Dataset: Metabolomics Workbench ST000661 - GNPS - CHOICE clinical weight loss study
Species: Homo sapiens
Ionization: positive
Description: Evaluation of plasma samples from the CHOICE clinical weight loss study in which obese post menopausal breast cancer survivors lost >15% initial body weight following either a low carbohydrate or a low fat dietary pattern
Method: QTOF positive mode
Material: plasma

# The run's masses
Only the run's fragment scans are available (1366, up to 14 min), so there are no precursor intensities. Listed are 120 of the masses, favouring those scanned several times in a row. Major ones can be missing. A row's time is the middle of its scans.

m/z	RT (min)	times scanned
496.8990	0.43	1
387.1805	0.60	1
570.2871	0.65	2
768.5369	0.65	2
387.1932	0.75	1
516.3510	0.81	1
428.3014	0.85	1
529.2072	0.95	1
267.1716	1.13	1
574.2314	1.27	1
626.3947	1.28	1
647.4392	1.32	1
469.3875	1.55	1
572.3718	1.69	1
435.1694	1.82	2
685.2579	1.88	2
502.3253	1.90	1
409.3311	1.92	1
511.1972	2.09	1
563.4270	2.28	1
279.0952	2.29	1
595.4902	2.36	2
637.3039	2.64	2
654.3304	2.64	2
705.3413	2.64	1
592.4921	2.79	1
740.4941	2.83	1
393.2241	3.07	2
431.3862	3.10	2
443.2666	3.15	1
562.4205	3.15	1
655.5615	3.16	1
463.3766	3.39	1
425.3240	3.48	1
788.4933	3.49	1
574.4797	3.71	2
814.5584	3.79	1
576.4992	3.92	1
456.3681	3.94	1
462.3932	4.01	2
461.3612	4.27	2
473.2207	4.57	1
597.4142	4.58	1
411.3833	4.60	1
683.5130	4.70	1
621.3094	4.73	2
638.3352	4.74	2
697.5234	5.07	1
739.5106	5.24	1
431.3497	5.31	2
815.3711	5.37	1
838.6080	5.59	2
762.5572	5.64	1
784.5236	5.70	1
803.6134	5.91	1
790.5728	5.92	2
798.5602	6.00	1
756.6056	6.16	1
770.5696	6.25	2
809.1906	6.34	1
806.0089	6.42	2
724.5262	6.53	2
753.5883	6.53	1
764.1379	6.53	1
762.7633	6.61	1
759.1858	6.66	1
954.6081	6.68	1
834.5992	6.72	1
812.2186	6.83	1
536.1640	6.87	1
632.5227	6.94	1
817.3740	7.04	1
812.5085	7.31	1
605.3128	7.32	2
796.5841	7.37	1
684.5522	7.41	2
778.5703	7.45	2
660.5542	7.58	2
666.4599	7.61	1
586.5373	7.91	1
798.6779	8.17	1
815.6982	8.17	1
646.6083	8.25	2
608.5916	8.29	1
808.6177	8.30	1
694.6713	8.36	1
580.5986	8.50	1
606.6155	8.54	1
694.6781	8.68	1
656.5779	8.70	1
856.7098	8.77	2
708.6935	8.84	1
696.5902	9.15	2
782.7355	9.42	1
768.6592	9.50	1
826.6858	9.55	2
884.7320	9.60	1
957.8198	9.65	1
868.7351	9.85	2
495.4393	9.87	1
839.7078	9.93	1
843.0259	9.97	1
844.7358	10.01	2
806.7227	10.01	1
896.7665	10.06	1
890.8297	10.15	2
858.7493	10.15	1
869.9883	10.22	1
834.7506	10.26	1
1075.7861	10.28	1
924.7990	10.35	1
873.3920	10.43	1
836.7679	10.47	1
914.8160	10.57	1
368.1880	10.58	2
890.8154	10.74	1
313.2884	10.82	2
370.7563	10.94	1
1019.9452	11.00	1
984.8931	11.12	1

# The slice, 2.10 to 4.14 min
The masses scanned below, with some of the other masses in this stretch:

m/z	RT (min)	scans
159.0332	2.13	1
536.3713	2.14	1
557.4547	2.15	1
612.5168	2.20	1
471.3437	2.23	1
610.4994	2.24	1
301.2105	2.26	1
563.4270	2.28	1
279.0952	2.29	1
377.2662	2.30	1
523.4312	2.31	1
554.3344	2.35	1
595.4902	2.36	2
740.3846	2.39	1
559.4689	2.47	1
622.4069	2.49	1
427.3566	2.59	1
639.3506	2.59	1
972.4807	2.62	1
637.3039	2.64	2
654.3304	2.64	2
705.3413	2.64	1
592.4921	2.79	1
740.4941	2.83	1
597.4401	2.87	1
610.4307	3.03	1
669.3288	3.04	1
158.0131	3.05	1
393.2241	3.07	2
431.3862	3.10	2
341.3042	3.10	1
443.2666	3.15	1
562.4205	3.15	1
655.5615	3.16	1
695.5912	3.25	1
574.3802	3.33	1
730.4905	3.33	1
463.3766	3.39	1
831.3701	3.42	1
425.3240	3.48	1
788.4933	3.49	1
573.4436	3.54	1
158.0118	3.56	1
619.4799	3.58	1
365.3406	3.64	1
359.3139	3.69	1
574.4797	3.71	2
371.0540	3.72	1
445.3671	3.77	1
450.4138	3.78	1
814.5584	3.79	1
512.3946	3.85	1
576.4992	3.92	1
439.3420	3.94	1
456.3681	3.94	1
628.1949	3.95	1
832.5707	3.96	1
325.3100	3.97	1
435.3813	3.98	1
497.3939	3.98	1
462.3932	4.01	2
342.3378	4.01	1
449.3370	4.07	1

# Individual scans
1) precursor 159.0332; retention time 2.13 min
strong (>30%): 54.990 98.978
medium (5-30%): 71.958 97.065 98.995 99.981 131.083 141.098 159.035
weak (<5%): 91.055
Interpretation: Likely inorganic or metal-containing ion. Confidence 0.80.

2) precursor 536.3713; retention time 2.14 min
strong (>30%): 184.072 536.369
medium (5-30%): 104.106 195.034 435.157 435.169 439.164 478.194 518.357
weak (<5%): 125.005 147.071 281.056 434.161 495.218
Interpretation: [M+H]+ of LPC 19:1, C27H54NO7P (rule-based lipid annotation). The chain is known only by its carbons and double bonds.
Annotated peaks: 104.106 C5H14NO+; 536.369 C27H55NO7P+ (precursor)

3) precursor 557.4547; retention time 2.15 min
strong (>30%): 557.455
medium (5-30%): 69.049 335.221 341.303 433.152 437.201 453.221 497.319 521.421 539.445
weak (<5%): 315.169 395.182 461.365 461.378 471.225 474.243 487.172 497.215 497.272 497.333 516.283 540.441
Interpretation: Ion formula probably C36H61O4+.

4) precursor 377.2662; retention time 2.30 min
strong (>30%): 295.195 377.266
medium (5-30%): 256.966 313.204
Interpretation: Ion formula probably C21H38NaO4+. Another ion of the same compound would help confirm this. Much of the strong signal is not assigned to this ion.

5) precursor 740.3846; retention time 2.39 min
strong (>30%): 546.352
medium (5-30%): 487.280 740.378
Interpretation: Formula candidates: C37H58NO14+ 0.35.

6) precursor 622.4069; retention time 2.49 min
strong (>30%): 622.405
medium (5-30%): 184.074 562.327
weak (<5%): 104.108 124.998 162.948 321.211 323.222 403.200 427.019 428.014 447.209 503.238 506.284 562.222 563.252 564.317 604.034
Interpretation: Composition C31H61NO9P+; not identified further. Confidence 0.97.
Annotated peaks: 184.074 C5H15NO4P+; 323.222 C19H31O4+; 562.327 C28H51O9P+•; 622.405 C31H61NO9P+ (precursor)

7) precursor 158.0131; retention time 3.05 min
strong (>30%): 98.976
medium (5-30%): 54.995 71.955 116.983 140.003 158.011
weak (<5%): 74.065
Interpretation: Likely inorganic or metal-containing ion. Confidence 0.80.

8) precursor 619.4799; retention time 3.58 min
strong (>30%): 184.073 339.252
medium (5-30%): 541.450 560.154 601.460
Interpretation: Level 3: SM 28:1;O2 | C33H67N2O6P | [M+H]+.
Annotated peaks: 184.073 C5H15NO4P+

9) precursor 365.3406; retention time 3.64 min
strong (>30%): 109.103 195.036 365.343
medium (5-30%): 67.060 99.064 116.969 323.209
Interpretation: Ion formula probably C24H45O2+. This scan alone may not settle the call.

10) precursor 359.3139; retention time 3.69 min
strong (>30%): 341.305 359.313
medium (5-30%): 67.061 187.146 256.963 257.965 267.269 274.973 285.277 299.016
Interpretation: Tentatively the lipid MG 18:0 (C21H42O4, [M+H]+). Confidence 0.52.
Annotated peaks: 267.269 C18H35O+ loss of C3H8O3; 341.305 C21H41O3+ loss of H2O; 359.313 C21H43O4+ (precursor)

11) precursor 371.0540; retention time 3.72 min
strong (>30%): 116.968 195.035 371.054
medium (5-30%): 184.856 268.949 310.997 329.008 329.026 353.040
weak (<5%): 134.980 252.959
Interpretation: Likely metal adduct ion. Confidence 0.78.

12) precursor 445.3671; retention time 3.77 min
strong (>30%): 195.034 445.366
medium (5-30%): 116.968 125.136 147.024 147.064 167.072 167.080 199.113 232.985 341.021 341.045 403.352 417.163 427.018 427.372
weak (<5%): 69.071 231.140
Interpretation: Ion formula probably C29H49O3+. This scan alone may not settle the call.

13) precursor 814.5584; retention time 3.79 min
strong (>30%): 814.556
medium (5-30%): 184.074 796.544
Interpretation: C44H81NO10P+; most likely C44H80NO10P as [M+H]+. No structure assigned. Confidence 0.88. Class: Glycerophospholipids. This scan alone may not settle the call.
Annotated peaks: 184.074 C5H15NO4P+; 814.556 C44H81NO10P+ (precursor)

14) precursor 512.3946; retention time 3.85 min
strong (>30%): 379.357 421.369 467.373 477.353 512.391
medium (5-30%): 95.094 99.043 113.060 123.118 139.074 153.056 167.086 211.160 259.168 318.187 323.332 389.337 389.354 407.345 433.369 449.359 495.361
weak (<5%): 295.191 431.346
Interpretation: Mass differences fit CH3NO to 467.373. Fragments with one fitting formula: 123.118 C9H15+.

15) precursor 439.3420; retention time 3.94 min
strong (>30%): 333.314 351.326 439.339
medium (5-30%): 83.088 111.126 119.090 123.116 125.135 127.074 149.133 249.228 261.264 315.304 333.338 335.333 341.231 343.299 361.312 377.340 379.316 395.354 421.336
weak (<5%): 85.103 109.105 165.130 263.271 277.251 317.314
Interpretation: C26H47O5+; most likely C26H46O5 as [M+H]+. No structure assigned. Confidence 0.90.
Annotated peaks: 149.133 C11H17+; 315.304 C23H39+ loss of C3H8O5; 333.314 C23H41O+ loss of C3H6O4; 341.231 C19H33O5+ loss of C7H14; 343.299 C24H39O+; 351.326 C23H43O2+ loss of C3H4O3; 361.312 C24H41O2+ loss of C2H6O3; 377.340 C25H45O2+ loss of CH2O3; 395.354 C25H47O3+ loss of CO2; 439.339 C26H47O5+ (precursor)
Structure candidates for C26H46O5 [M+H]+, most likely first: CCCCCCCCCCCCCCCCCC=C1CC(CO)(COC(C)=O)OC1=O (46%); not listed (54%)

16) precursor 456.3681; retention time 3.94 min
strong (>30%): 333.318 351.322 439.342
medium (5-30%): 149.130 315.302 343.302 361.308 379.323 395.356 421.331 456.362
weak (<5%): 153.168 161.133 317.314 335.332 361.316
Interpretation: Comes out with scan 15, and together they fit one molecule, C26H46O5, as [M+H]+ there and [M+NH4]+ here. So this ion is probably C26H50NO5+.

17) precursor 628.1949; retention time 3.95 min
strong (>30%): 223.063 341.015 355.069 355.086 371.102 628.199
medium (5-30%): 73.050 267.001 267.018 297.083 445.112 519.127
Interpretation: Likely siloxane background ion. Confidence 0.95.

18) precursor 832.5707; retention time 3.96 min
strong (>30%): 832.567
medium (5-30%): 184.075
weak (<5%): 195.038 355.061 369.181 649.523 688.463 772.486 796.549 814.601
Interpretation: C44H83NO11P+; most likely C44H82NO11P as [M+H]+. No structure assigned. This scan alone may not settle the call. Confidence 0.72.
Annotated peaks: 184.075 C12H10NO+; 369.181 C19H30O5P+; 772.486 C41H73O11P+•; 796.549 C44H79NO9P+ loss of 2 H2O; 832.567 C44H83NO11P+ (precursor)
Structure candidates for C44H82NO11P [M+H]+, most likely first: p-isopgf2-pc, CCCCCCCCCCCCCCCC(=O)OCC(COP(=O)([O-])OCC[N+](C)(C)C)OC(=O)CCCC=CCC1C(O)CC(O)C1C=CC(O)CCCCC (24%); CCCCCCCCCCCCCCCCOCC(COP(=O)([O-])OCC[N+](C)(C)C)OC(=O)CCCC=CCC1C2CC(OO2)C1C=CC(CCCCC)OO (6%); CCC=CCC(O)C=CC1OC(O)CC(O)C1CC=CCCCC(=O)OC(COCCCCCCCCCCCCCCCC)COP(=O)([O-])OCC[N+](C)(C)C (3%); not listed (67%)

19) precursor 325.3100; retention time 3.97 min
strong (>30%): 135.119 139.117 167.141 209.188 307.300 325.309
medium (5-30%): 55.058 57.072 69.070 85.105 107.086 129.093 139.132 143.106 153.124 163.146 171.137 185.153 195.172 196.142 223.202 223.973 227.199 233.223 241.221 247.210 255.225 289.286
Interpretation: Ion formula probably C21H41O2+. Much of the strong signal is not assigned to this ion.

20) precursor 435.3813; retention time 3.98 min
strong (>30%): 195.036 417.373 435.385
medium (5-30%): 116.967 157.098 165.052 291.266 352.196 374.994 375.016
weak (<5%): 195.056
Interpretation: Ion formula probably C28H51O3+. This scan alone may not settle the call.

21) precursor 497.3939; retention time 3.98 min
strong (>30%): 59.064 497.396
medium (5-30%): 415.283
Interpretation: Ion formula probably C28H53N2O5+. This scan alone may not settle the call.

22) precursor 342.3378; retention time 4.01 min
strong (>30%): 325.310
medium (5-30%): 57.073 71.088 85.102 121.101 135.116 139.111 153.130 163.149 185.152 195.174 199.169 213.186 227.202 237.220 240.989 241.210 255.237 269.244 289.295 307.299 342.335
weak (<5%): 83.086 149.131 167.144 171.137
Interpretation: Composition C21H44NO2+; not identified further. This scan alone may not settle the call. Confidence 0.94.
Annotated peaks: 83.086 C6H11+; 85.102 C6H13+; 121.101 C9H13+; 139.111 C9H15O+; 167.144 C11H19O+; 171.137 C10H19O2+ loss of C11H25N; 199.169 C12H23O2+ loss of C9H21N; 213.186 C13H25O2+ loss of C8H19N; 227.202 C14H27O2+ loss of C7H17N; 307.299 C21H39O+ loss of H2O + NH3; 325.310 C21H41O2+ loss of NH3; 342.335 C21H44NO2+ (precursor)

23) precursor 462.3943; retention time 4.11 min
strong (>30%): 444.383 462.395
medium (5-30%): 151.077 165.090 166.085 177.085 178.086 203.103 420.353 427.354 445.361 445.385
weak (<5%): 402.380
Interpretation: Composition C29H52NO3+; not identified further. This scan alone may not settle the call. Confidence 0.92.
Annotated peaks: 178.086 C10H12NO2+; 444.383 C29H50NO2+ loss of H2O; 462.395 C29H52NO3+ (precursor)

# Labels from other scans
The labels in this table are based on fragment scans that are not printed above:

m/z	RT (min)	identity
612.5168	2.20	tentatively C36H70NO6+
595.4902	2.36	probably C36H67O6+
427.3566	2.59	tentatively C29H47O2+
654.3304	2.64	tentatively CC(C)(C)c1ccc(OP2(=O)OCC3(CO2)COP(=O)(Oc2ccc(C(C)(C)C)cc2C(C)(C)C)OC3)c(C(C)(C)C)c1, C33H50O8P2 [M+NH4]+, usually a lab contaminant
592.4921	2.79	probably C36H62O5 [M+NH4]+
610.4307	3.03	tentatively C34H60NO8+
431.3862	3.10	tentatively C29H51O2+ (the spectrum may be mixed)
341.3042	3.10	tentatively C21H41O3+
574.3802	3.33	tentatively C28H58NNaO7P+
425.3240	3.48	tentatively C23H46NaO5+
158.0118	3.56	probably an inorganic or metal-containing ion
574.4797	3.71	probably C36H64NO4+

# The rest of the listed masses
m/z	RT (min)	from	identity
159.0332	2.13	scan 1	probably an inorganic or metal-containing ion
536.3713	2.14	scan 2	LPC 19:1, C27H54NO7P [M+H]+
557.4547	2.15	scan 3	tentatively C36H61O4+
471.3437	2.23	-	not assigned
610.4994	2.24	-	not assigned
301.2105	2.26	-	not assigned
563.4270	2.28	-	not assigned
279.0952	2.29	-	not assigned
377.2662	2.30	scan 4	tentatively C21H38NaO4+ (the spectrum may be mixed)
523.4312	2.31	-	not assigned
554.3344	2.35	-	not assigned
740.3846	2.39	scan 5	not assigned
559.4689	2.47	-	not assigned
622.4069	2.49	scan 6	C31H61NO9P+
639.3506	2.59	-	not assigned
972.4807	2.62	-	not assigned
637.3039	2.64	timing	probably [M+H]+ of the molecule that gives 654.3304 (C33H50O8P2), usually a lab contaminant
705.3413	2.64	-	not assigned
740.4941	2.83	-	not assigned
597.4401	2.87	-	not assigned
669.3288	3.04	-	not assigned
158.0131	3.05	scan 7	probably an inorganic or metal-containing ion
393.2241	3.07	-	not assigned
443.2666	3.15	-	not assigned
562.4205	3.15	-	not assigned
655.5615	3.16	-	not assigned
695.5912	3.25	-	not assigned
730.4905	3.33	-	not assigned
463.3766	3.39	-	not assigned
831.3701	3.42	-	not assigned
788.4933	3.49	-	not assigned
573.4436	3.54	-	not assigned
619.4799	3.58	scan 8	SM 28:1;O2, C33H67N2O6P [M+H]+
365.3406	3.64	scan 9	tentatively C24H45O2+
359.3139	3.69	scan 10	tentatively MG 18:0, C21H42O4 [M+H]+
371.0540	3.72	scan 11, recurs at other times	probably a metal adduct ion (perhaps background, or a peak's tail)
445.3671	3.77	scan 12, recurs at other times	tentatively C29H49O3+ (perhaps background, or a peak's tail)
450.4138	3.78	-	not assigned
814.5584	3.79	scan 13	probably C44H80NO10P [M+H]+
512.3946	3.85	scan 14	not assigned
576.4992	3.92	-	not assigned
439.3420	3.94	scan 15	probably C26H46O5 [M+H]+
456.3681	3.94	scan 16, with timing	probably [M+NH4]+ of the molecule that gives 439.3420 (C26H46O5)
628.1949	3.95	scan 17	probably a siloxane background ion
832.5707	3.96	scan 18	probably C44H82NO11P [M+H]+
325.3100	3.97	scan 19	tentatively C21H41O2+ (the spectrum may be mixed)
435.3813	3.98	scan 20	tentatively C28H51O3+
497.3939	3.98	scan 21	tentatively C28H53N2O5+
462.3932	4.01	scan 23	probably C29H52NO3+
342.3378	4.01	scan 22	probably C21H44NO2+
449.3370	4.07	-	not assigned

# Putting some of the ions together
- At 2.64 min, 2 masses probably come from one molecule, tentatively CC(C)(C)c1ccc(OP2(=O)OCC3(CO2)COP(=O)(Oc2ccc(C(C)(C)C)cc2C(C)(C)C)OC3)c(C(C)(C)C)c1 (C33H50O8P2), usually a lab contaminant: 654.3304 [M+NH4]+ and 637.3039 [M+H]+.
- At 3.94 min, 2 masses probably come from one molecule, C26H46O5: 439.3420 [M+H]+ and 456.3681 [M+NH4]+.